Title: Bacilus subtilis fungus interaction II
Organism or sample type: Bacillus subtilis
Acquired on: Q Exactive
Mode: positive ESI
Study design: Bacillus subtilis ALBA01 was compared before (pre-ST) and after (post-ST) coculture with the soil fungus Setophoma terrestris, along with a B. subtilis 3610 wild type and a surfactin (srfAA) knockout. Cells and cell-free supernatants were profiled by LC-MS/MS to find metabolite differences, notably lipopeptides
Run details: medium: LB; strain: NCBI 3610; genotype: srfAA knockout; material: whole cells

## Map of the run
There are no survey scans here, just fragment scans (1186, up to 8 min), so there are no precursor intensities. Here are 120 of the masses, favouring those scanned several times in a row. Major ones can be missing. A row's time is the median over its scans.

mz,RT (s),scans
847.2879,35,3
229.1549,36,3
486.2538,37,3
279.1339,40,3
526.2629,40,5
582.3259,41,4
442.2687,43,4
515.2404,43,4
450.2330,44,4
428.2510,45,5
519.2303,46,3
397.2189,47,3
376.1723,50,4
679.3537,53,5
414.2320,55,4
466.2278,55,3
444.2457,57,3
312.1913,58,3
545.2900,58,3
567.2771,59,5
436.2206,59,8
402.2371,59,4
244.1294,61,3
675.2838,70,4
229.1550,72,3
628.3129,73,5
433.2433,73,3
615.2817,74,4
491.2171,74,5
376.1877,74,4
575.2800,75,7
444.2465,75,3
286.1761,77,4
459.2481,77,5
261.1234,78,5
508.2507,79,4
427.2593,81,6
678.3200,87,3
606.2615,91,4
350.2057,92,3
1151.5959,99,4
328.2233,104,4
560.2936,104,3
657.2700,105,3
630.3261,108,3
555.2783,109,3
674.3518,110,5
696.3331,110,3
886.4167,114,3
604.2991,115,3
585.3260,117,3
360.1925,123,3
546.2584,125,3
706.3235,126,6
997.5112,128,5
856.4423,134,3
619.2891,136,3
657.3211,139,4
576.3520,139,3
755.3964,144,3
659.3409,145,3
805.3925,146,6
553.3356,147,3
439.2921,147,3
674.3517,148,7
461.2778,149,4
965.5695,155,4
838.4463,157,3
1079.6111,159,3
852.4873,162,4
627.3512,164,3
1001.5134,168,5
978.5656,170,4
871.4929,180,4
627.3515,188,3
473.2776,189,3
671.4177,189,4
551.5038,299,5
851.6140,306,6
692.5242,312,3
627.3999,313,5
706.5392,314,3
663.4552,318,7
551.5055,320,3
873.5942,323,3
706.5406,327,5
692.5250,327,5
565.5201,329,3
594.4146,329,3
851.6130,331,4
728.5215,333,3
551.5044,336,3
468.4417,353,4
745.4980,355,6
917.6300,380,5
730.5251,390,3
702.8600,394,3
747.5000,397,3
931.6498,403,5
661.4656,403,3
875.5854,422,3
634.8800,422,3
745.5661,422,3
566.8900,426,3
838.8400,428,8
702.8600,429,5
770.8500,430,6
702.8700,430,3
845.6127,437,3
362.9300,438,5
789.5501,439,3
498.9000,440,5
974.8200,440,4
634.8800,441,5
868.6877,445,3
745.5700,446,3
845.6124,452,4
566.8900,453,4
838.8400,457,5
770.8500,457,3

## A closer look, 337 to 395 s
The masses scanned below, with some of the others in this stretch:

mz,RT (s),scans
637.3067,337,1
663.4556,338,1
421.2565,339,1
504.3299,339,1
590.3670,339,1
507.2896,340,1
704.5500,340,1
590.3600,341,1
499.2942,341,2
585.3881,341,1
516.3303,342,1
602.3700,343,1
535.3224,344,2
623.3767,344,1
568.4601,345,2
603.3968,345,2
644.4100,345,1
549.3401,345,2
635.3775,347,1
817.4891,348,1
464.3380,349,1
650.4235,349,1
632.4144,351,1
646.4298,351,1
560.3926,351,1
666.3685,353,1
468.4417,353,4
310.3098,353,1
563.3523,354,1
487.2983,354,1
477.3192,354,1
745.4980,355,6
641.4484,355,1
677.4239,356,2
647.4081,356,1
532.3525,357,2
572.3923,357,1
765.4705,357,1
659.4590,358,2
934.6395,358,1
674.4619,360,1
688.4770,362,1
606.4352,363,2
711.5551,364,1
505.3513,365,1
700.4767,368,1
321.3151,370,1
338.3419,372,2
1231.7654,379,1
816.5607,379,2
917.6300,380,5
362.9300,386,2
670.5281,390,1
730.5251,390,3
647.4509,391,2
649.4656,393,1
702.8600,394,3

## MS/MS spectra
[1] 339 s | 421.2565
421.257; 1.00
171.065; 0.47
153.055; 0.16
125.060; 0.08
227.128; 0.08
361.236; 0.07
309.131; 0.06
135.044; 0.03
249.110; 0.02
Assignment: Ion C22H38NaO6+, likely [M+Na]+ of C22H38O6; structure open.
Peak assignments:
  125.060 = C7H9O2+
  135.044 = C8H7O2+
  153.055 = C8H9O3+
  171.065 = C8H11O4+
  227.128 = C12H19O4+ (C10H19NaO2 lost)
  249.110 = C12H18NaO4+ (C10H20O2 lost)
  309.131 = C14H22NaO6+ (C8H16 lost)
  361.236 = C20H34NaO4+ (C2H4O2 lost)
  421.257 = C22H38NaO6+ (precursor)

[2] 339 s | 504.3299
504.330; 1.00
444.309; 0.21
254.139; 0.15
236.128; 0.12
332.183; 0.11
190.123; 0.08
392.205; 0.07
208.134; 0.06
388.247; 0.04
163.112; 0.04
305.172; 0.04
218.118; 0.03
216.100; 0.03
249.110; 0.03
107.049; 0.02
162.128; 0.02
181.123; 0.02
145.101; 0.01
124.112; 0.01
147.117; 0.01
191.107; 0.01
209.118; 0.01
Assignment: Best ion formula, uncertain: C27H47NNaO6+.
Peak assignments:
  107.049 = C7H7O+
  124.112 = C8H14N+
  145.101 = C11H13+
  147.117 = C11H15+
  162.128 = C11H16N+
  163.112 = C11H15O+
  181.123 = C11H17O2+
  190.123 = C12H16NO+
  191.107 = C12H15O2+
  208.134 = C12H18NO2+
  209.118 = C12H17O3+
  216.100 = C11H15NNaO2+
  218.118 = C13H16NO2+
  236.128 = C13H18NO3+
  249.110 = C12H18NaO4+
  254.139 = C13H20NO4+
  305.172 = C16H26NaO4+ (C11H21NO2 lost)
  332.183 = C17H27NNaO4+ (C10H20O2 lost)
  388.247 = C21H35NNaO4+ (C6H12O2 lost)
  392.205 = C19H31NNaO6+ (C8H16 lost)
  444.309 = C25H43NNaO4+ (C2H4O2 lost)
  504.330 = C27H47NNaO6+ (precursor)

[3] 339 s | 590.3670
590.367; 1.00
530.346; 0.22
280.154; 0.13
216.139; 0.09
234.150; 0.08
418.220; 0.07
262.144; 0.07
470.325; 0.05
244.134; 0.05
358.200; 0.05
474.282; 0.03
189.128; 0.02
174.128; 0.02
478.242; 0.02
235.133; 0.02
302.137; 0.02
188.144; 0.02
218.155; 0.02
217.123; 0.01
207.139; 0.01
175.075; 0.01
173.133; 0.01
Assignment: Neutral losses: C2H4O2 to 530.346. Formula candidates: C26H57NO11P+ 0.14; C33H52NO8+ 0.12.

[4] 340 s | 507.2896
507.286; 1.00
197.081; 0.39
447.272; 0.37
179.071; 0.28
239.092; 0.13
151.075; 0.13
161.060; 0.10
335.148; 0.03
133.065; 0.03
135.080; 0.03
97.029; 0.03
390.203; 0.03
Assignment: Formula candidates: C28H44O6P+ 0.12.

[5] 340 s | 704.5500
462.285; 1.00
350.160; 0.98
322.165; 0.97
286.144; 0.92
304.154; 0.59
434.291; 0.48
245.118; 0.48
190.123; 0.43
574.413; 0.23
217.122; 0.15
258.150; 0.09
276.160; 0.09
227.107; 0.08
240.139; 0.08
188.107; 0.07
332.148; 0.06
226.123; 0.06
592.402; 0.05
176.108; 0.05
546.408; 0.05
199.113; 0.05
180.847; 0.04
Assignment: Formula candidates: C42H74NO7+ 0.25.

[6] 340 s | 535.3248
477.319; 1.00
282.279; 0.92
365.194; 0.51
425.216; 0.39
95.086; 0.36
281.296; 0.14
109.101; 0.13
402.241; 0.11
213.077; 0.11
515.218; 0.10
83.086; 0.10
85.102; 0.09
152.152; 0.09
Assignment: Best ion formula, uncertain: C28H48NaO8+. A better scan would help confirm this.
Peak assignments:
  83.086 = C6H11+
  85.102 = C6H13+
  95.086 = C7H11+
  109.101 = C8H13+
  213.077 = C10H13O5+

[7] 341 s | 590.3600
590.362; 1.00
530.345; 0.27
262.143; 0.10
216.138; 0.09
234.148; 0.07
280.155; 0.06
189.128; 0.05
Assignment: Formula candidates: C33H53NO6P+ 0.22.

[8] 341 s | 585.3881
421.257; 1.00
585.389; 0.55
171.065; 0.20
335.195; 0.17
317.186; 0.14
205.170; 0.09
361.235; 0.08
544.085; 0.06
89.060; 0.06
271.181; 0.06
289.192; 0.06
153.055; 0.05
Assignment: Best ion formula, uncertain: C32H54N2NaO6+. This ion alone may not settle the call.
Peak assignments:
  153.055 = C8H9O3+
  171.065 = C8H11O4+
  205.170 = C13H21N2+
  585.389 = C32H54N2NaO6+ (precursor)

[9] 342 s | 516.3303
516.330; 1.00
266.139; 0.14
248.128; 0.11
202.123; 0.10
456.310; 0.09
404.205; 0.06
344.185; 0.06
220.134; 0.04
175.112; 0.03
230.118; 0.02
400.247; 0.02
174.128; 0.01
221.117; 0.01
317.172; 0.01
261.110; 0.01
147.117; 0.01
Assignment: Neutral losses: C2H4O2 to 456.310. By mass alone: 174.128 C12H16N+. Formula candidates: C30H46NO6+ 0.14; C23H51NO9P+ 0.13.

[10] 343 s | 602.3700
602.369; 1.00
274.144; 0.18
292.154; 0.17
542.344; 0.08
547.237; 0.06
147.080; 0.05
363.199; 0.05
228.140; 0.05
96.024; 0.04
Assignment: Formula candidates: C34H52NO8+ 0.37.

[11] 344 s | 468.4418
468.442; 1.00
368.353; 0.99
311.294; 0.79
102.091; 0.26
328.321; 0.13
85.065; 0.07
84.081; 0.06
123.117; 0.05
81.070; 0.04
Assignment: Likely CCCCCCCCCCCCCCCCCC(=O)OCCN1C(C)(C)CC(O)CC1(C)C or a close isomer (C29H57NO3, [M+H]+).
Peak assignments:
  81.070 = C6H9+
  84.081 = C5H10N+
  85.065 = C5H9O+
  102.091 = C5H12NO+
  123.117 = C9H15+
  311.294 = C20H39O2+ (C9H19NO lost)
  328.321 = C20H42NO2+ (C9H16O lost)
  368.353 = C23H46NO2+ (C6H12O lost)
  468.442 = C29H58NO3+ (precursor)

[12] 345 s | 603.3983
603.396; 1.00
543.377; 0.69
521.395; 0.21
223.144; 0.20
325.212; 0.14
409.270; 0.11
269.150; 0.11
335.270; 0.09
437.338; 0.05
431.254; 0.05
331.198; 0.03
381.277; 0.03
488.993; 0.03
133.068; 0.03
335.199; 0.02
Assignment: Best ion formula, uncertain: C32H56N2NaO7+.
Peak assignments:
  331.198 = C17H28N2NaO3+
  431.254 = C22H36N2NaO5+ (C10H20O2 lost)
  543.377 = C30H52N2NaO5+ (C2H4O2 lost)
  603.396 = C32H56N2NaO7+ (precursor)

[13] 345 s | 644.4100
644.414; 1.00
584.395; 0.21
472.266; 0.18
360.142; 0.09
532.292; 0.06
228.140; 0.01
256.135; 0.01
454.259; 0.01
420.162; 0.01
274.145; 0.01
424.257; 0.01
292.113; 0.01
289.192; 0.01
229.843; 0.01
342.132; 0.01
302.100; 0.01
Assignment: Formula candidates: C35H59NNaO8+ 0.11.

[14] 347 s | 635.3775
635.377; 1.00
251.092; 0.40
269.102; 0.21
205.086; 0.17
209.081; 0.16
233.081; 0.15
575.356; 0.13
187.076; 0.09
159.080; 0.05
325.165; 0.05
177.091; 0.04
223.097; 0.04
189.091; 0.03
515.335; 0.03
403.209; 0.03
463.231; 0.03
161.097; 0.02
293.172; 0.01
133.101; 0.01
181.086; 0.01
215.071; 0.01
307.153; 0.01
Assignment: Best ion formula, uncertain: C33H56NaO10+. A better scan would help confirm this.
Peak assignments:
  159.080 = C11H11O+
  177.091 = C11H13O2+
  187.076 = C12H11O2+
  189.091 = C12H13O2+
  205.086 = C12H13O3+
  209.081 = C11H13O4+
  223.097 = C12H15O4+
  233.081 = C13H13O4+
  251.092 = C13H15O5+
  403.209 = C21H32NaO6+
  463.231 = C23H36NaO8+ (C10H20O2 lost)
  575.356 = C31H52NaO8+ (C2H4O2 lost)
  635.377 = C33H56NaO10+ (precursor)

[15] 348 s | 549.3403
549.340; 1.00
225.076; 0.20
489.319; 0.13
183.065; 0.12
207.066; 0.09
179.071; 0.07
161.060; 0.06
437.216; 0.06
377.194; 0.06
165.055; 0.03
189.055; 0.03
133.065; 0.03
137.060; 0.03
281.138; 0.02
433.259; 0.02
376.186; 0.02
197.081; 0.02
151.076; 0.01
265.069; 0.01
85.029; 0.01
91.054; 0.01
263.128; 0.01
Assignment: Neutral losses: C2H4O2 to 489.319. By mass alone: 85.029 C4H5O2+. Formula candidates: C31H49O8+ 0.15.

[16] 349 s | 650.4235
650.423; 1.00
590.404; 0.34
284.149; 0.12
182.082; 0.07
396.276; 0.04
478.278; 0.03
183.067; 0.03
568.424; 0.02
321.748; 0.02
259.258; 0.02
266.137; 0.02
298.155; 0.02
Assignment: Ion C34H61NNaO9+, likely [M+Na]+ of C34H61NO9; structure open.
Peak assignments:
  182.082 = C9H12NO3+
  183.067 = C9H11O4+
  478.278 = C24H41NNaO7+ (C10H20O2 lost)
  590.404 = C32H57NNaO7+ (C2H4O2 lost)
  650.423 = C34H61NNaO9+ (precursor)

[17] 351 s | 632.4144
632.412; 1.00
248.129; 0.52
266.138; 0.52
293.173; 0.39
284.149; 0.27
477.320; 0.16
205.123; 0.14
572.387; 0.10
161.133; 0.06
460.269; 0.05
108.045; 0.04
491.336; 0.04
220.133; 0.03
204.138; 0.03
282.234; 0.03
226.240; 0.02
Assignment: Best ion formula, uncertain: C34H59NNaO8+. A better scan would help confirm this.
Peak assignments:
  108.045 = C6H6NO+
  161.133 = C12H17+
  204.138 = C13H18NO+
  205.123 = C13H17O2+
  248.129 = C14H18NO3+
  460.269 = C24H39NNaO6+ (C10H20O2 lost)
  632.412 = C34H59NNaO8+ (precursor)

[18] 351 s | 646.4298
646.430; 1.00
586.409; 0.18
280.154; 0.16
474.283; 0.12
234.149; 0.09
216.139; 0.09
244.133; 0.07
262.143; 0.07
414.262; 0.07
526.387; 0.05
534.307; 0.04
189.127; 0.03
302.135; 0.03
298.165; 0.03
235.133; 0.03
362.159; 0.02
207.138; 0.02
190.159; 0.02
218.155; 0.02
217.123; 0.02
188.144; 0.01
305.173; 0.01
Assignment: Ion C35H61NNaO8+, likely [M+Na]+ of C35H61NO8; structure open.
Peak assignments:
  188.144 = C13H18N+
  189.127 = C13H17O+
  190.159 = C13H20N+
  207.138 = C13H19O2+
  216.139 = C14H18NO+
  217.123 = C14H17O2+
  218.155 = C14H20NO+
  234.149 = C14H20NO2+
  235.133 = C14H19O3+
  244.133 = C15H18NO2+
  302.135 = C15H21NNaO4+
  362.159 = C17H25NNaO6+
  414.262 = C23H37NNaO4+
  474.283 = C25H41NNaO6+ (C10H20O2 lost)
  534.307 = C27H45NNaO8+ (C8H16 lost)
  586.409 = C33H57NNaO6+ (C2H4O2 lost)
  646.430 = C35H61NNaO8+ (precursor)

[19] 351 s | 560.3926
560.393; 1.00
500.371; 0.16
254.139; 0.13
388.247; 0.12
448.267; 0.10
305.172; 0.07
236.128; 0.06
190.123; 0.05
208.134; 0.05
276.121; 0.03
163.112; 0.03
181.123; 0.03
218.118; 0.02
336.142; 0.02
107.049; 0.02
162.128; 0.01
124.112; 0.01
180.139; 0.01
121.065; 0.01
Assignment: Best ion formula, uncertain: C31H55NNaO6+.
Peak assignments:
  107.049 = C7H7O+
  124.112 = C8H14N+
  162.128 = C11H16N+
  163.112 = C11H15O+
  180.139 = C11H18NO+
  181.123 = C11H17O2+
  190.123 = C12H16NO+
  208.134 = C12H18NO2+
  218.118 = C13H16NO2+
  236.128 = C13H18NO3+
  276.121 = C13H19NNaO4+
  305.172 = C16H26NaO4+
  336.142 = C15H23NNaO6+
  388.247 = C21H35NNaO4+ (C10H20O2 lost)
  448.267 = C23H39NNaO6+ (C8H16 lost)
  500.371 = C29H51NNaO4+ (C2H4O2 lost)
  560.393 = C31H55NNaO6+ (precursor)

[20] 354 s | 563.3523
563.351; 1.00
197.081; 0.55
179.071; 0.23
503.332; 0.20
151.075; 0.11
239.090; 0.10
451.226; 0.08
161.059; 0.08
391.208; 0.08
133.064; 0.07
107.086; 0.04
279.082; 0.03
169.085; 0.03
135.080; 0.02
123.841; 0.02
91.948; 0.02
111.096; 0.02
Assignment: Neutral losses: C2H4O2 to 503.332. By mass alone: 107.086 C8H11+. Formula candidates: C31H51N2O5S+ 0.14.

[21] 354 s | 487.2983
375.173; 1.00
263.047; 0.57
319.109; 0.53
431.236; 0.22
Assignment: [M+H]+ of C29H43O4P; best candidate, uncertain: CC(C)(C)c1cc2c(c(C(C)(C)C)c1)OP(=O)(O)Oc1c(cc(C(C)(C)C)cc1C(C)(C)C)C2.
Possible structures for C29H43O4P [M+H]+ (probability):
  CC(C)(C)c1cc2c(c(C(C)(C)C)c1)OP(=O)(O)Oc1c(cc(C(C)(C)C)cc1C(C)(C)C)C2 (54%)
  CC(C)(C)c1ccc2c(C(C)(C)C)c1Cc1c(C(C)(C)C)ccc(c1C(C)(C)C)OP(=O)(O)O2 (4%)
  COP1(=O)Oc2c(cc(C(C)(C)C)cc2C(C)(C)C)-c2cc(C(C)(C)C)cc(C(C)(C)C)c2O1 (4%)
  CC(C)(C)c1cc2c(c(C(C)(C)C)c1)Cc1c(cc(C(C)(C)C)cc1C(C)(C)C)OP(=O)(O)O2 (4%)
  something else (34%)
Peak assignments:
  263.047 = C13H12O4P+
  319.109 = C17H20O4P+ (C12H24 lost)
  375.173 = C21H28O4P+ (C8H16 lost)
  431.236 = C25H36O4P+ (C4H8 lost)

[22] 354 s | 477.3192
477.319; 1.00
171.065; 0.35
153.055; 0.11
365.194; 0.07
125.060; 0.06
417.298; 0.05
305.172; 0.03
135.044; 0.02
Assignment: Ion C26H46NaO6+, likely [M+Na]+ of C26H46O6; structure open.
Possible structures for C26H46O6 [M+Na]+ (probability):
  CCCCC(CC)COC(=O)C1CCC(OC(C)=O)CC1C(=O)OCC(CC)CCCC (in silico) (6%)
  CCCCC(CC)COC(=O)C1CC(OC(C)=O)CC(C(=O)OCC(CC)CCCC)C1 (in silico) (4%)
  something else (90%)
Peak assignments:
  125.060 = C7H9O2+
  135.044 = C8H7O2+
  153.055 = C8H9O3+
  171.065 = C8H11O4+
  305.172 = C16H26NaO4+ (C10H20O2 lost)
  365.194 = C18H30NaO6+ (C8H16 lost)
  417.298 = C24H42NaO4+ (C2H4O2 lost)
  477.319 = C26H46NaO6+ (precursor)

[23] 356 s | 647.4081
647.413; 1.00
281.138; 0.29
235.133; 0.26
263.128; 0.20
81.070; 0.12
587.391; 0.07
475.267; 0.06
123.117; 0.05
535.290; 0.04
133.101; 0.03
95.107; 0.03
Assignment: Best ion formula, uncertain: C35H60NaO9+. A better scan would help confirm this.
Peak assignments:
  81.070 = C6H9+
  123.117 = C9H15+
  133.101 = C10H13+
  235.133 = C14H19O3+
  475.267 = C25H40NaO7+ (C10H20O2 lost)
  535.290 = C27H44NaO9+ (C8H16 lost)
  587.391 = C33H56NaO7+ (C2H4O2 lost)
  647.413 = C35H60NaO9+ (precursor)

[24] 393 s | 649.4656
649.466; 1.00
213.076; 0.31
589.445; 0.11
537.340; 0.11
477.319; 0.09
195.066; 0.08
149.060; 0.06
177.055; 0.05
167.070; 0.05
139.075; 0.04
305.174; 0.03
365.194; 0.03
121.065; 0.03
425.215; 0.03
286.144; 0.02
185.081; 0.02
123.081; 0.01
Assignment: Ion C36H66NaO8+, likely [M+Na]+ of C36H66O8; structure open. Class: Carboxylic acids and derivatives.
Peak assignments:
  121.065 = C8H9O+
  139.075 = C8H11O2+
  149.060 = C9H9O2+
  167.070 = C9H11O3+
  177.055 = C10H9O3+
  185.081 = C9H13O4+
  195.066 = C10H11O4+
  213.076 = C10H13O5+
  365.194 = C18H30NaO6+
  425.215 = C20H34NaO8+
  477.319 = C26H46NaO6+ (C10H20O2 lost)
  537.340 = C28H50NaO8+ (C8H16 lost)
  589.445 = C34H62NaO6+ (C2H4O2 lost)
  649.466 = C36H66NaO8+ (precursor)

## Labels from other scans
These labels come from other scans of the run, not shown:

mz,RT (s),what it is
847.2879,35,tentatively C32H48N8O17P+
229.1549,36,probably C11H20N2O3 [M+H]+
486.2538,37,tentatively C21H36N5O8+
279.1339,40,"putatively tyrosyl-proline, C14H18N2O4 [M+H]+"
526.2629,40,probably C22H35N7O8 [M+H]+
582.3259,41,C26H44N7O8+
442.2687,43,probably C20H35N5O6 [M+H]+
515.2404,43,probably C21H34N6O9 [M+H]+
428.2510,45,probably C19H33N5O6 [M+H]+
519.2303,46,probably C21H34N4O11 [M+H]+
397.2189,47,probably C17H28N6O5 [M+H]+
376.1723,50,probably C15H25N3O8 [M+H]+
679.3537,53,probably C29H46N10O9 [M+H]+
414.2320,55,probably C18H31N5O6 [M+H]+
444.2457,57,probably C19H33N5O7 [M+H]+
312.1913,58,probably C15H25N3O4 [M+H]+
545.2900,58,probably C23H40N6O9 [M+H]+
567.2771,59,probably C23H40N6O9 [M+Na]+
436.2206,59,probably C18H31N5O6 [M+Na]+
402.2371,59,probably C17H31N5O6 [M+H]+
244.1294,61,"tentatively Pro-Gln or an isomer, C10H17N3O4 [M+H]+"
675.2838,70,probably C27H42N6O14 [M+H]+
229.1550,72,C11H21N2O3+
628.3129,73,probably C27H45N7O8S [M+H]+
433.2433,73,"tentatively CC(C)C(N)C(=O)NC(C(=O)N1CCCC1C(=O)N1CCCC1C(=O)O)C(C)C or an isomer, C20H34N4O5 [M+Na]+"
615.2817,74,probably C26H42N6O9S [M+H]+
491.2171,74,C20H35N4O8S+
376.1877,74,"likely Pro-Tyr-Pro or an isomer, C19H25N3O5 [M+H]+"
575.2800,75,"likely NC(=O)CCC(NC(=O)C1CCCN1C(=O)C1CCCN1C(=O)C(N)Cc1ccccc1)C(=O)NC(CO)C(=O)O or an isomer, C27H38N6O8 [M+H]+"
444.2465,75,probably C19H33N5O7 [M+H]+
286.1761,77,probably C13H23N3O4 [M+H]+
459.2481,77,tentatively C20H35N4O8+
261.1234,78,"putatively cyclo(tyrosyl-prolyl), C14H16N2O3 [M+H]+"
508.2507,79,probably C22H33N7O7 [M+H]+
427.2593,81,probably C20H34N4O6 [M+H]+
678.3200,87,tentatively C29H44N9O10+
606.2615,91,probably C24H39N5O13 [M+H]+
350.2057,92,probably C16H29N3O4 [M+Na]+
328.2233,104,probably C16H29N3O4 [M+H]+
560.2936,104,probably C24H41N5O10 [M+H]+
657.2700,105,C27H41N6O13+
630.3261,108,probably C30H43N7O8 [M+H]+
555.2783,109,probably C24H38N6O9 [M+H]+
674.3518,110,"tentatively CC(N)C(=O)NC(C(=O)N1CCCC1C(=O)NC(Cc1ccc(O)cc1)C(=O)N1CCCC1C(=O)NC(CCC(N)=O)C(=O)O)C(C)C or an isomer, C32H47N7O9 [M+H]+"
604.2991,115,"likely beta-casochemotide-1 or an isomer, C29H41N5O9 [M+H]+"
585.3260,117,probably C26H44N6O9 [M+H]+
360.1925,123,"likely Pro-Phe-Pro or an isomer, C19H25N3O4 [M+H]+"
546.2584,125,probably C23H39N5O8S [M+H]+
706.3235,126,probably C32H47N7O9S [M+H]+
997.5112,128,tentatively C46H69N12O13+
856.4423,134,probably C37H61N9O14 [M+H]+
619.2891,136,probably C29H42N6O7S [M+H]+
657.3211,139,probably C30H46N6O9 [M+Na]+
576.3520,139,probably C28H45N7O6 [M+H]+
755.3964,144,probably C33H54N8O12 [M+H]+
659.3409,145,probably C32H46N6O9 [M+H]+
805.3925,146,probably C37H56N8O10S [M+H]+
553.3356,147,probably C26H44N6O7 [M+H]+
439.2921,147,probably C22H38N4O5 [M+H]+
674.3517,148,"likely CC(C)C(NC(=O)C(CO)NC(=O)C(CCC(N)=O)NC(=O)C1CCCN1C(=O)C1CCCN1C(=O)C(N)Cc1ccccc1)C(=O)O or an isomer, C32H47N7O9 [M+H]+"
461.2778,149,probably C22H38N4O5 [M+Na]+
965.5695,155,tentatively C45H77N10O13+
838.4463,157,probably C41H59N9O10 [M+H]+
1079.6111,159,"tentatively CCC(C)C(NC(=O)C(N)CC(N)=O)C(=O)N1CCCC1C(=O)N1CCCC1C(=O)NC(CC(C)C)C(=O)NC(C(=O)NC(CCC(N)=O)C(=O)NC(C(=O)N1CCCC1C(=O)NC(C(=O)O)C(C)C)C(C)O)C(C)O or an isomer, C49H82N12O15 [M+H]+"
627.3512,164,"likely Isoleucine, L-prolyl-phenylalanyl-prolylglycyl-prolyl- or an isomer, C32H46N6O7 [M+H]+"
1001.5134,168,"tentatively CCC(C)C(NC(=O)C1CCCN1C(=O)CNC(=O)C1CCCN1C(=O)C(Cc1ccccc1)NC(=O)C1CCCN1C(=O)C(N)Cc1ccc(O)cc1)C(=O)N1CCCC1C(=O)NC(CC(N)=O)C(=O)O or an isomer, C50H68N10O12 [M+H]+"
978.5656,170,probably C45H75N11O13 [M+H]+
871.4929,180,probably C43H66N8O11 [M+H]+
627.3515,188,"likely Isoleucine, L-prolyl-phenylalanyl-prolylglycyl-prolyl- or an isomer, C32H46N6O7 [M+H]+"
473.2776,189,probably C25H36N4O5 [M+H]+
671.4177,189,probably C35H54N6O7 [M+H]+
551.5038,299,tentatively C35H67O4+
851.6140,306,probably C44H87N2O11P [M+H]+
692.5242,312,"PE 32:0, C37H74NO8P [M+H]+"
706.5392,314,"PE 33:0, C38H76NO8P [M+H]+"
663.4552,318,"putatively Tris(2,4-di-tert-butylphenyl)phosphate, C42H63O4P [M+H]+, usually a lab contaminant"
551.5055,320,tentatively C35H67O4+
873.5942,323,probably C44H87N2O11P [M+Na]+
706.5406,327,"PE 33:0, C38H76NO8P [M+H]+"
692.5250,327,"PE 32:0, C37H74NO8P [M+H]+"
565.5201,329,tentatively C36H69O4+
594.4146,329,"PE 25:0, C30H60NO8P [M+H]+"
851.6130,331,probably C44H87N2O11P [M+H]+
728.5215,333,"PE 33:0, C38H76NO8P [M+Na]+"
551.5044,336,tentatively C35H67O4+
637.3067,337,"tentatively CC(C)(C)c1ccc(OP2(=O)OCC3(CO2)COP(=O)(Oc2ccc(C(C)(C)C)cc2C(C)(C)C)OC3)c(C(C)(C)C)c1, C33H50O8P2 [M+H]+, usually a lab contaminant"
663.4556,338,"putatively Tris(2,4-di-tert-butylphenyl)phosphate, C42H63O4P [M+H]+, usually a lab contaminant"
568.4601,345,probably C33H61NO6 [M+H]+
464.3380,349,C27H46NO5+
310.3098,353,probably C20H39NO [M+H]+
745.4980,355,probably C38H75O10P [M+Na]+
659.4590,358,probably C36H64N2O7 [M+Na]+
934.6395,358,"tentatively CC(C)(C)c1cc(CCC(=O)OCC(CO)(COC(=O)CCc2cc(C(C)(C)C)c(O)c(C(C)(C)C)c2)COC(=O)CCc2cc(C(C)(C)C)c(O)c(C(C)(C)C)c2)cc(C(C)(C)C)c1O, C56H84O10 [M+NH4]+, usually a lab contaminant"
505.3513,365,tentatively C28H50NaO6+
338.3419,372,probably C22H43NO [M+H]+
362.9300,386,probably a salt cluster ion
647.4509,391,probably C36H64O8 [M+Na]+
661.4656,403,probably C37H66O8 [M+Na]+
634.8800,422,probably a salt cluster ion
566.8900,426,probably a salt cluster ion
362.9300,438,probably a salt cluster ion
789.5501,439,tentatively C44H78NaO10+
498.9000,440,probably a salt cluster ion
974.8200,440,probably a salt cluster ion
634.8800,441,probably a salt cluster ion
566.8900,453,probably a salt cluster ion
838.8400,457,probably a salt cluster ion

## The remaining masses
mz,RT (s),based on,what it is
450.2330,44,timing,probably [M+Na]+ of the molecule that gives 428.2510 (C19H33N5O6)
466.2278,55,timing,probably [M+Na]+ of the molecule that gives 444.2457 (C19H33N5O7)
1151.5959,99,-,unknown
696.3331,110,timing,probably [M+Na]+ of the molecule that gives 674.3518 (C32H47N7O9)
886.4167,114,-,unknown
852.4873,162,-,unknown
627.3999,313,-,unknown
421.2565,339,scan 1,probably C22H38O6 [M+Na]+
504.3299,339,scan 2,tentatively C27H47NNaO6+
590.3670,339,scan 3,unknown
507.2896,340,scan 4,unknown
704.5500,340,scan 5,unknown
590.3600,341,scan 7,unknown
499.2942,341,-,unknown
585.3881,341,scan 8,tentatively C32H54N2NaO6+
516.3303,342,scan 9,unknown
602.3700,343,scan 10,unknown
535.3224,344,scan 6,tentatively C28H48NaO8+
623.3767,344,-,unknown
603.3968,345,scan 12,tentatively C32H56N2NaO7+
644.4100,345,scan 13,unknown
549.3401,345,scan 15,unknown
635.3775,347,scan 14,tentatively C33H56NaO10+
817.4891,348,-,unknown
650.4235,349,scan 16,probably C34H61NO9 [M+Na]+
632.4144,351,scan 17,tentatively C34H59NNaO8+
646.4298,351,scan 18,probably C35H61NO8 [M+Na]+
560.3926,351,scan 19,tentatively C31H55NNaO6+
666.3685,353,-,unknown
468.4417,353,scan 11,"likely CCCCCCCCCCCCCCCCCC(=O)OCCN1C(C)(C)CC(O)CC1(C)C or an isomer, C29H57NO3 [M+H]+, usually a lab contaminant"
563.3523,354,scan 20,unknown
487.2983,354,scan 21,"tentatively CC(C)(C)c1cc2c(c(C(C)(C)C)c1)OP(=O)(O)Oc1c(cc(C(C)(C)C)cc1C(C)(C)C)C2, C29H43O4P [M+H]+, usually a lab contaminant"
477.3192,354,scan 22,probably C26H46O6 [M+Na]+
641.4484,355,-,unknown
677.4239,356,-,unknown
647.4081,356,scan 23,tentatively C35H60NaO9+
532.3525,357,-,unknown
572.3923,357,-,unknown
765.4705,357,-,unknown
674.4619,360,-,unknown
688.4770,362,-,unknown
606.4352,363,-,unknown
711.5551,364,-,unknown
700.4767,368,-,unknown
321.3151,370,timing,probably [M+H-NH3]+ of the molecule that gives 338.3419 (C22H43NO)
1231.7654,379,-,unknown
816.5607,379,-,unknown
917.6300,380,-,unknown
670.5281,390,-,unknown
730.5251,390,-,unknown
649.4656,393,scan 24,probably C36H66O8 [M+Na]+
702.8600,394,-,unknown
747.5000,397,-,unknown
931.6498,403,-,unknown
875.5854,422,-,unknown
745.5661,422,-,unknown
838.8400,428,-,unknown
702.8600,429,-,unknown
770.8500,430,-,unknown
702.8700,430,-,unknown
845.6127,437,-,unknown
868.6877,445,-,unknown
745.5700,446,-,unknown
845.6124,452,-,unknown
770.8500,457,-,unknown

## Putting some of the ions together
- At 45 s, 2 masses probably come from one molecule, C19H33N5O6: 428.2510 [M+H]+ and 450.2330 [M+Na]+.
- At 57 s, 2 masses probably come from one molecule, C19H33N5O7: 444.2457 [M+H]+ and 466.2278 [M+Na]+.
- At 110 s, 2 masses probably come from one molecule, tentatively CC(N)C(=O)NC(C(=O)N1CCCC1C(=O)NC(Cc1ccc(O)cc1)C(=O)N1CCCC1C(=O)NC(CCC(N)=O)C(=O)O)C(C)C or an isomer (C32H47N7O9): 674.3518 [M+H]+ and 696.3331 [M+Na]+.
- At 372 s, 2 masses probably come from one molecule, C22H43NO: 338.3419 [M+H]+ and 321.3151 [M+H-NH3]+.